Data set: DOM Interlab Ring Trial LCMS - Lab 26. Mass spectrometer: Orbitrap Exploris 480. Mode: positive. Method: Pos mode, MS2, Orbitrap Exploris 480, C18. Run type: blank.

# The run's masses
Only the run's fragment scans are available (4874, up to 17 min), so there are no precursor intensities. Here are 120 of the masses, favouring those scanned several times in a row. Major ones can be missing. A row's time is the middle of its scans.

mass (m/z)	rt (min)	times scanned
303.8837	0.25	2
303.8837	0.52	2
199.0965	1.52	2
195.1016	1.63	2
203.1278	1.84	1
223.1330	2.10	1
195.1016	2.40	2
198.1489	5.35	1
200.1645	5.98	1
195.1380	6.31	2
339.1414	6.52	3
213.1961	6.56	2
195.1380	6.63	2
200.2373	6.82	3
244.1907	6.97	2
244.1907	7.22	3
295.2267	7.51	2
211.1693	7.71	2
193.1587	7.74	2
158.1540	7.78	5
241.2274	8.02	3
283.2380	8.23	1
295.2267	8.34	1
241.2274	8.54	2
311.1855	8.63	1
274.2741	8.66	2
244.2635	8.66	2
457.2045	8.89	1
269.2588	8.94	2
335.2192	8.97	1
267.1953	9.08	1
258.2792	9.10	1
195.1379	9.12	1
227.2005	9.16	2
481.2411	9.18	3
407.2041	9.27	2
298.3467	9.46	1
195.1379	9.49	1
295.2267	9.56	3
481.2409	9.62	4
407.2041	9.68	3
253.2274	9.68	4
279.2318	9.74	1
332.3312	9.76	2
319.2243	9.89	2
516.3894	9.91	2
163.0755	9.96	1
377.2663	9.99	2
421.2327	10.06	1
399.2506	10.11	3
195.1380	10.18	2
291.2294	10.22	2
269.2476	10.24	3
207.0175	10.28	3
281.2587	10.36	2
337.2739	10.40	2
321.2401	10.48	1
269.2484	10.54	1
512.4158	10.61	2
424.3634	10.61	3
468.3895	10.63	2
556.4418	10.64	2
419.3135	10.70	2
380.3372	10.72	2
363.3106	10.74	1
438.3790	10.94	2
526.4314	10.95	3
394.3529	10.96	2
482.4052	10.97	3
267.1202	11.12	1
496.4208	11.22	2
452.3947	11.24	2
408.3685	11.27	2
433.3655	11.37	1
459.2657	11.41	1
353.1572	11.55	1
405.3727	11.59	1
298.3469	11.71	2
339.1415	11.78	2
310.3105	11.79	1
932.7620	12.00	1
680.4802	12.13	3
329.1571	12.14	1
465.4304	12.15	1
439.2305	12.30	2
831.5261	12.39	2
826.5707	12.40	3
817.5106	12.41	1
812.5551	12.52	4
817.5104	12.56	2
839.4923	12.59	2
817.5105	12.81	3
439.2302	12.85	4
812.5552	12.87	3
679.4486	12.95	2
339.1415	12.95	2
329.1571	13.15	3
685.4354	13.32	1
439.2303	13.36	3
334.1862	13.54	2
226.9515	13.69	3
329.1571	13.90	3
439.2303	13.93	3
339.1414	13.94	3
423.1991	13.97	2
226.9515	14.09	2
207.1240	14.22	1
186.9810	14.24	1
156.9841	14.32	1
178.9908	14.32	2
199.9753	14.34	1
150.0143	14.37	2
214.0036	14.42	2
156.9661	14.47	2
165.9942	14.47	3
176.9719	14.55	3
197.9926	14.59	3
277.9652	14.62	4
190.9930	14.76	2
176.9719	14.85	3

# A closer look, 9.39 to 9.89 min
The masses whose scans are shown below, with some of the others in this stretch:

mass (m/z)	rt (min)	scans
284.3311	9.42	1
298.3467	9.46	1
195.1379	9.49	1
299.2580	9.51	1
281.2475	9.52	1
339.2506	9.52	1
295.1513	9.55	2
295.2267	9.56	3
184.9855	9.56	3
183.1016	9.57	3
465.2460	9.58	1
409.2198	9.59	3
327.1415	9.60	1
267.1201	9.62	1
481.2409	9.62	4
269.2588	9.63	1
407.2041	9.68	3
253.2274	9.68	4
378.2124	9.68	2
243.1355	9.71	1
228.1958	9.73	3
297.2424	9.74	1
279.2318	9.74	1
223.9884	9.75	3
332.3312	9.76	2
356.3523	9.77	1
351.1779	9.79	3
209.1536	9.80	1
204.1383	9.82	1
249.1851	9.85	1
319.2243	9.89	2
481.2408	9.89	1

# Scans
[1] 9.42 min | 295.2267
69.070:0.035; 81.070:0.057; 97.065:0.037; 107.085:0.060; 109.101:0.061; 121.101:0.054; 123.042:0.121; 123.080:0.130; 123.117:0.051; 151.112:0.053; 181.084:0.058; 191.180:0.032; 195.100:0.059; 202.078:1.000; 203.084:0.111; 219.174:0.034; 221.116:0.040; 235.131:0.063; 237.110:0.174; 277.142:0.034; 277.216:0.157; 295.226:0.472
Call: Best ion formula, uncertain: C18H31O3+.

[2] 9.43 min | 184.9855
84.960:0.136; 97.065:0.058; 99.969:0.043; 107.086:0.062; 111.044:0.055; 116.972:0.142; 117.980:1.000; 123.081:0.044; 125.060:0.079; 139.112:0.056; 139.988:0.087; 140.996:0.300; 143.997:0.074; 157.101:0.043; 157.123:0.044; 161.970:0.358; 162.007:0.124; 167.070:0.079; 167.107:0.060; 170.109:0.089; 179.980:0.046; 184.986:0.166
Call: Reads as inorganic or metal-containing ion. Confidence 0.80.

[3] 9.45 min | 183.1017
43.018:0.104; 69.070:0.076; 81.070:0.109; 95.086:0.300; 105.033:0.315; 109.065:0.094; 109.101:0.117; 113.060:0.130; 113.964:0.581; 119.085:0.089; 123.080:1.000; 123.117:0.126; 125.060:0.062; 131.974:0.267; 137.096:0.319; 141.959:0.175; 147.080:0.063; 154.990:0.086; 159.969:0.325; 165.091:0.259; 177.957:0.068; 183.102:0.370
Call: Likely formula C10H14O3 ([M+H]+, ion C10H15O3+). A better scan would help confirm this. Confidence 0.71.
Assigned peaks:
- 43.018: C2H3O+
- 69.070: C5H9+
- 81.070: C6H9+
- 95.086: C7H11+ (C3H4O3 lost)
- 105.033: C7H5O+
- 109.065: C7H9O+ (C3H6O2 lost)
- 109.101: C8H13+ (C2H2O3 lost)
- 113.060: C6H9O2+ (C4H6O lost)
- 119.085: C9H11+ (CH2O2 + H2O lost)
- 123.080: C8H11O+ (C2H4O2 lost)
- 125.060: C7H9O2+ (C3H6O lost)
- 137.096: C9H13O+ (CH2O2 lost)
- 147.080: C10H11O+ (2 H2O lost)
- 165.091: C10H13O2+ (H2O lost)
- 183.102: precursor

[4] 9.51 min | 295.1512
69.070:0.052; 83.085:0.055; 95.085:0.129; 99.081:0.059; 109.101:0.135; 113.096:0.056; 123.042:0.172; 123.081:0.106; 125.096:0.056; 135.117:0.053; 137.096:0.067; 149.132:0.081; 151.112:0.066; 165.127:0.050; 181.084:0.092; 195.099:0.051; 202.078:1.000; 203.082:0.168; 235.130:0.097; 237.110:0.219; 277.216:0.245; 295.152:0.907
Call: Low-mass fragments fit 165.127 C11H17O+, 151.112 C10H15O+, 149.132 C11H17+, 137.096 C9H13O+, 135.117 C10H15+, 125.096 C8H13O+, 123.081 C8H11O+, 113.096 C7H13O+, 109.101 C8H13+, 99.081 C6H11O+, 95.085 C7H11+, 83.085 C6H11+, 69.070 C5H9+.

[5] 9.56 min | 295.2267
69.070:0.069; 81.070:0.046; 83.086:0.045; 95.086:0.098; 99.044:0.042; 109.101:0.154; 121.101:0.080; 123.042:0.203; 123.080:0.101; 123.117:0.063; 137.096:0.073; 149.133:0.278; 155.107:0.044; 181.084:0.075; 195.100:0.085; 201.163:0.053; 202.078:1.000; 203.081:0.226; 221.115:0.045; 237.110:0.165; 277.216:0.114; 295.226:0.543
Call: Best ion formula, uncertain: C18H31O3+.

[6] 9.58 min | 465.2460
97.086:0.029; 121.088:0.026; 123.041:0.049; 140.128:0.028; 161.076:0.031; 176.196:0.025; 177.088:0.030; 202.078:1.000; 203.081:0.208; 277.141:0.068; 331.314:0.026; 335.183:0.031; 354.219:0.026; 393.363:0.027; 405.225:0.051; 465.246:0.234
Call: Unassigned.

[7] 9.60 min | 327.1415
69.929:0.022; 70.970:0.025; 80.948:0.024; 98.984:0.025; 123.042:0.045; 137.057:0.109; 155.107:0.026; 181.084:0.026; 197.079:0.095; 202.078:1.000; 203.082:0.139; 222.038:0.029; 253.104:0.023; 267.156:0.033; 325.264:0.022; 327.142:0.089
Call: Best ion formula, uncertain: C14H24NaO7+. Some main peaks are unassigned, so the spectrum may be mixed.

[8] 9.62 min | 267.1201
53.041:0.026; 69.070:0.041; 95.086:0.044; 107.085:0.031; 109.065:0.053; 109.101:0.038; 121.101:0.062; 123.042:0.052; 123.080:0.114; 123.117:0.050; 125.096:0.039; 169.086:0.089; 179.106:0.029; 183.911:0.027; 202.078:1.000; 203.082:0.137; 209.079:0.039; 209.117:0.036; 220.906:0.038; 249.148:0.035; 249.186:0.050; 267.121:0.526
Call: Best ion formula, uncertain: C12H20NaO5+. Some main peaks are unassigned, so the spectrum may be mixed.

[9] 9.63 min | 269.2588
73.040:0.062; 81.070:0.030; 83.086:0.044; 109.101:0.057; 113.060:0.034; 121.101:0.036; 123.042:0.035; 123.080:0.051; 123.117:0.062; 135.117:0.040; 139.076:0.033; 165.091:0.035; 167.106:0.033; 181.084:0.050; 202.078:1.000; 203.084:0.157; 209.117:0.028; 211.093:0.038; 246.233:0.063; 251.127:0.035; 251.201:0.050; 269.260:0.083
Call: Low-mass fragments fit 123.117 C9H15+, 109.101 C8H13+, 73.040 C2H5N2O+.

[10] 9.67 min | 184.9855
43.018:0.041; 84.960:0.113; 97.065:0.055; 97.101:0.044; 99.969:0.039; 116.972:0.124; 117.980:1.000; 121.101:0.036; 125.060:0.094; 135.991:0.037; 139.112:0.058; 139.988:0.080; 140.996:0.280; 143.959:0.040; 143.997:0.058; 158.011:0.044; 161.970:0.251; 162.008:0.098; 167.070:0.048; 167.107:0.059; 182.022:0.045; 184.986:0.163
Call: Reads as inorganic or metal-containing ion. Confidence 0.80.

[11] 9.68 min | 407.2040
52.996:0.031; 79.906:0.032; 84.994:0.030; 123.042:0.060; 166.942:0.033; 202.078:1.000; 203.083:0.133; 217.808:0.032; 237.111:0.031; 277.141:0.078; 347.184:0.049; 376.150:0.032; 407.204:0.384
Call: Candidate ion formulas, none certain: C20H32NaO7+ 0.55. If right, neutral C20H32O7, [M+Na]+. If C20H32NaO7+: peaks explained: 347.184 C18H28NaO5+, 277.141 C14H22NaO4+, 123.042 C5H8NaO2+.

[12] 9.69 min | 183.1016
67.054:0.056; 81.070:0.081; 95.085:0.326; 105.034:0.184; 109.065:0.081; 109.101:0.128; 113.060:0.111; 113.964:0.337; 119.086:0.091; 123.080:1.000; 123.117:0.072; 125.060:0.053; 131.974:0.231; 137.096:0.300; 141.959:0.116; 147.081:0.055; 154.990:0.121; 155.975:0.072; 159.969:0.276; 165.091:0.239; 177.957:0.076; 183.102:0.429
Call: Likely formula C10H14O3 ([M+H]+, ion C10H15O3+). Confidence 0.73.
Assigned peaks:
- 67.054: C5H7+
- 81.070: C6H9+
- 95.085: C7H11+ (C3H4O3 lost)
- 105.034: C7H5O+
- 109.065: C7H9O+ (C3H6O2 lost)
- 109.101: C8H13+ (C2H2O3 lost)
- 113.060: C6H9O2+ (C4H6O lost)
- 119.086: C9H11+ (CH2O2 + H2O lost)
- 123.080: C8H11O+ (C2H4O2 lost)
- 125.060: C7H9O2+ (C3H6O lost)
- 137.096: C9H13O+ (CH2O2 lost)
- 147.081: C10H11O+ (2 H2O lost)
- 165.091: C10H13O2+ (H2O lost)
- 183.102: precursor

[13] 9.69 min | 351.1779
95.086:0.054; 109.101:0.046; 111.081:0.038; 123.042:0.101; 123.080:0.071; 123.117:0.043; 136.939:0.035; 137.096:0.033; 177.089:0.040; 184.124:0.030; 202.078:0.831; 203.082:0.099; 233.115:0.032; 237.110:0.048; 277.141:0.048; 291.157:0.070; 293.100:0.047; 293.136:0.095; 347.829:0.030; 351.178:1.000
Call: Best ion formula, uncertain: C17H28NaO6+. This ion alone may not settle the call.

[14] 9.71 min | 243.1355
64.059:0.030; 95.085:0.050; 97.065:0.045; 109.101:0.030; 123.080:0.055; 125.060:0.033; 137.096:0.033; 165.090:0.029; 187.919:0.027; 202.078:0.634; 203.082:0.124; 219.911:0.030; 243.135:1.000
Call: The ion is C14H20NaO2+. This ion alone may not settle the call.

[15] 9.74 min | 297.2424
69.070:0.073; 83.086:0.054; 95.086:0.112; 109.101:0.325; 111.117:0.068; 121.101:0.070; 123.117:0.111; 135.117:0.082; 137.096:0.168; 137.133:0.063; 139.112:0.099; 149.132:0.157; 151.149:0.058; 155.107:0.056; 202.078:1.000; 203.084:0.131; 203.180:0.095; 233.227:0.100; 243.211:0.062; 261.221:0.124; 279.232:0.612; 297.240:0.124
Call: Likely formula C18H32O3 ([M+H]+, ion C18H33O3+). Confidence 0.80.
Assigned peaks:
- 69.070: C5H9+
- 83.086: C6H11+
- 95.086: C7H11+
- 109.101: C8H13+
- 111.117: C8H15+
- 121.101: C9H13+
- 123.117: C9H15+
- 135.117: C10H15+
- 137.096: C9H13O+
- 137.133: C10H17+
- 139.112: C9H15O+
- 149.132: C11H17+
- 151.149: C11H19+
- 155.107: C9H15O2+
- 203.180: C15H23+
- 233.227: C17H29+ (CH2O2 + H2O lost)
- 243.211: C18H27+ (3 H2O lost)
- 261.221: C18H29O+ (2 H2O lost)
- 279.232: C18H31O2+ (H2O lost)
- 297.240: precursor

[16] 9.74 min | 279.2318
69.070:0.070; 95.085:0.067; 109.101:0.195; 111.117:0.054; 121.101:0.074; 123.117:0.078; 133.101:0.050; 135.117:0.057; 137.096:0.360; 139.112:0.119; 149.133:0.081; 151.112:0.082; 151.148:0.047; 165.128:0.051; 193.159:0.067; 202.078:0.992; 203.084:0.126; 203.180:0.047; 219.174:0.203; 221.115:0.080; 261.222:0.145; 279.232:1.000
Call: Comes out with scan 15, and the two masses fit one molecule, C18H32O3, as [M+H]+ there and [M+H-H2O]+ here. The ion is then C18H31O2+.

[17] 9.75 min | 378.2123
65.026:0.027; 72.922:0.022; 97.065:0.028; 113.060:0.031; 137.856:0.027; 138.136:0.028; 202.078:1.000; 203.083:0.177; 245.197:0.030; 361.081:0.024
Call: Best ion formula, uncertain: C17H32NO8+. Confidence 0.59.
Possible structures for C17H28O8 [M+NH4]+ (probability):
- C(OCC(COCC1CO1)(COCC1CO1)COCC1CO1)C1CO1 (0.18)
- none of these (0.82)

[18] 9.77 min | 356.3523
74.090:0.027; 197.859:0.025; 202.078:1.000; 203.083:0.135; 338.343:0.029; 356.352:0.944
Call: Best ion formula, uncertain: C22H46NO2+. Some main peaks are unassigned, so the spectrum may be mixed.

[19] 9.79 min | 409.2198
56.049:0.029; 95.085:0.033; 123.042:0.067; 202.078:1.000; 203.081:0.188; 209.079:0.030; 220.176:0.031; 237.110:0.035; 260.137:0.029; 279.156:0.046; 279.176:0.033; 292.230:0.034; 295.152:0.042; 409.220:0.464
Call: Best ion formula, uncertain: C20H34NaO7+. A better scan would help confirm this.

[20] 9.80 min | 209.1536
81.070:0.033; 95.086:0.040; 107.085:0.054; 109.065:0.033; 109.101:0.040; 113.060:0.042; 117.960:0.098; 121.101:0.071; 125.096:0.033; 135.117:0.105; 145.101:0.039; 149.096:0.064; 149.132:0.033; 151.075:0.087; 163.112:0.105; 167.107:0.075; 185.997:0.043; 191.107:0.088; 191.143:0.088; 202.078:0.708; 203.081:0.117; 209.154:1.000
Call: Likely formula C13H20O2 ([M+H]+, ion C13H21O2+).

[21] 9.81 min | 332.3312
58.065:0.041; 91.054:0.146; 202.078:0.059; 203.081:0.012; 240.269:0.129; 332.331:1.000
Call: [M]+ of C23H42N; a weak lead is Benzyl-dimethyl-tetradecylammonium, CCCCCCCCCCCCCC[N+](C)(C)Cc1ccccc1 or something close to it. Confidence 0.64. Likely class: Benzene and substituted derivatives.
Assigned peaks:
- 58.065: C3H8N+
- 91.054: C7H7+
- 240.269: C16H34N+ (C7H8 lost)
- 332.331: precursor
Possible structures for C23H42N [M]+ (probability):
- Benzyl-dimethyl-tetradecylammonium, CCCCCCCCCCCCCC[N+](C)(C)Cc1ccccc1 (0.32)
- none of these (0.68)

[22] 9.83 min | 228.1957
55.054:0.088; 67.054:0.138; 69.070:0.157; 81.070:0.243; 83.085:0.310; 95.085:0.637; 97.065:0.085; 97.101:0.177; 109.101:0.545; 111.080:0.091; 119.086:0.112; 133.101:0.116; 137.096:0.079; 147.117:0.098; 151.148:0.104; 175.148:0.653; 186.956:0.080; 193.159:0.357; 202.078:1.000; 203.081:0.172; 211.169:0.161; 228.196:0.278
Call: The ion is C13H26NO2+. Confidence 1.00.
Assigned peaks:
- 55.054: C4H7+
- 67.054: C5H7+
- 69.070: C5H9+
- 81.070: C6H9+
- 83.085: C6H11+
- 95.085: C7H11+
- 97.065: C6H9O+
- 97.101: C7H13+
- 109.101: C8H13+
- 111.080: C7H11O+
- 119.086: C9H11+
- 133.101: C10H13+
- 147.117: C11H15+
- 151.148: C11H19+ (C2H7NO2 lost)
- 175.148: C13H19+ (2 H2O + NH3 lost)
- 193.159: C13H21O+ (H2O + NH3 lost)
- 211.169: C13H23O2+ (NH3 lost)
- 228.196: precursor

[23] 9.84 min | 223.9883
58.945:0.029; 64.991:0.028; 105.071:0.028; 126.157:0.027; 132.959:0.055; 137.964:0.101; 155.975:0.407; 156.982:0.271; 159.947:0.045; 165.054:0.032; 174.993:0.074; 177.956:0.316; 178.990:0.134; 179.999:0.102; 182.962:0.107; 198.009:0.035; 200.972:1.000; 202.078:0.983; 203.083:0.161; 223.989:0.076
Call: Reads as metal adduct ion. Confidence 0.80.

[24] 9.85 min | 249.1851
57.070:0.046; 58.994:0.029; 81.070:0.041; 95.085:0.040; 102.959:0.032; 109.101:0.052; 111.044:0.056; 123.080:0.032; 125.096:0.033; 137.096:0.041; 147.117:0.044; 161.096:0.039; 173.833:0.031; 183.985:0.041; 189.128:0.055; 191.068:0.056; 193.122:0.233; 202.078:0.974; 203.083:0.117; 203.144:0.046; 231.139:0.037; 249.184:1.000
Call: The ion is C16H25O2+. A better scan would help confirm this.

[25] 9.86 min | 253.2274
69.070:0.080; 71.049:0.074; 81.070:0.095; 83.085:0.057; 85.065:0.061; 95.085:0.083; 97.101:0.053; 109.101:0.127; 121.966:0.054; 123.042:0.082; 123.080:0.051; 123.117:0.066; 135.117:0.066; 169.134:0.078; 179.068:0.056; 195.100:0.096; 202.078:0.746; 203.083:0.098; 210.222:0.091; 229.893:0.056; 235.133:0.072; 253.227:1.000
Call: Best ion formula, uncertain: C15H29N2O+. This spectrum alone may not be enough to confirm it.

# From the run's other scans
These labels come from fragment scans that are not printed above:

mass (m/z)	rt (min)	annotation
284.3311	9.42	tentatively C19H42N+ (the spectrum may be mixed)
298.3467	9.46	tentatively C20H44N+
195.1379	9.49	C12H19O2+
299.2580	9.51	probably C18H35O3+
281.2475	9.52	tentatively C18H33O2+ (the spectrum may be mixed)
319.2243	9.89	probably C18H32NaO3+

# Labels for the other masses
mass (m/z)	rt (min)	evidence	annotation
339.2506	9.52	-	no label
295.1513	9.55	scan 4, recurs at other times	no label (perhaps background, or a peak's tail)
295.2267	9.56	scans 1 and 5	tentatively C18H31O3+
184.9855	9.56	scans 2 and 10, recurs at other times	probably an inorganic or metal-containing ion (perhaps background, or a peak's tail)
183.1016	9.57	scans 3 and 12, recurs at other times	probably C10H14O3 [M+H]+ (perhaps background, or a peak's tail)
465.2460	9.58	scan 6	no label
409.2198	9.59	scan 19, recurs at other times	tentatively C20H34NaO7+ (perhaps background, or a peak's tail)
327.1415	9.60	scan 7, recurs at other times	tentatively C14H24NaO7+ (the spectrum may be mixed) (perhaps background, or a peak's tail)
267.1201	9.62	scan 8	tentatively C12H20NaO5+ (the spectrum may be mixed)
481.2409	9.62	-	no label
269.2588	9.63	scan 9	no label
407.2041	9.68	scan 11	no label
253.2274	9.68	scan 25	tentatively C15H29N2O+
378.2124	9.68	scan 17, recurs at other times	tentatively C17H32NO8+ (perhaps background, or a peak's tail)
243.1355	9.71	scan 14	probably C14H20NaO2+
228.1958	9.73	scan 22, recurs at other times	C13H26NO2+ (perhaps background, or a peak's tail)
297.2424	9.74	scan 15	probably C18H32O3 [M+H]+
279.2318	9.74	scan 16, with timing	probably [M+H-H2O]+ of the molecule that gives 297.2424 (C18H32O3)
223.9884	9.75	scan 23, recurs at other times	probably a metal adduct ion (perhaps background, or a peak's tail)
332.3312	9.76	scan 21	tentatively Benzyl-dimethyl-tetradecylammonium or an isomer, C23H42N [M]+, usually a lab contaminant
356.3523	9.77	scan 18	tentatively C22H46NO2+ (the spectrum may be mixed)
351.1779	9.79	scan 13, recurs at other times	tentatively C17H28NaO6+ (perhaps background, or a peak's tail)
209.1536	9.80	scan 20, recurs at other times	probably C13H20O2 [M+H]+ (perhaps background, or a peak's tail)
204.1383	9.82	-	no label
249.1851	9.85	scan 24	probably C16H25O2+
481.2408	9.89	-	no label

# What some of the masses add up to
- At 9.74 min, 2 masses probably come from one molecule, C18H32O3: 297.2424 [M+H]+ and 279.2318 [M+H-H2O]+.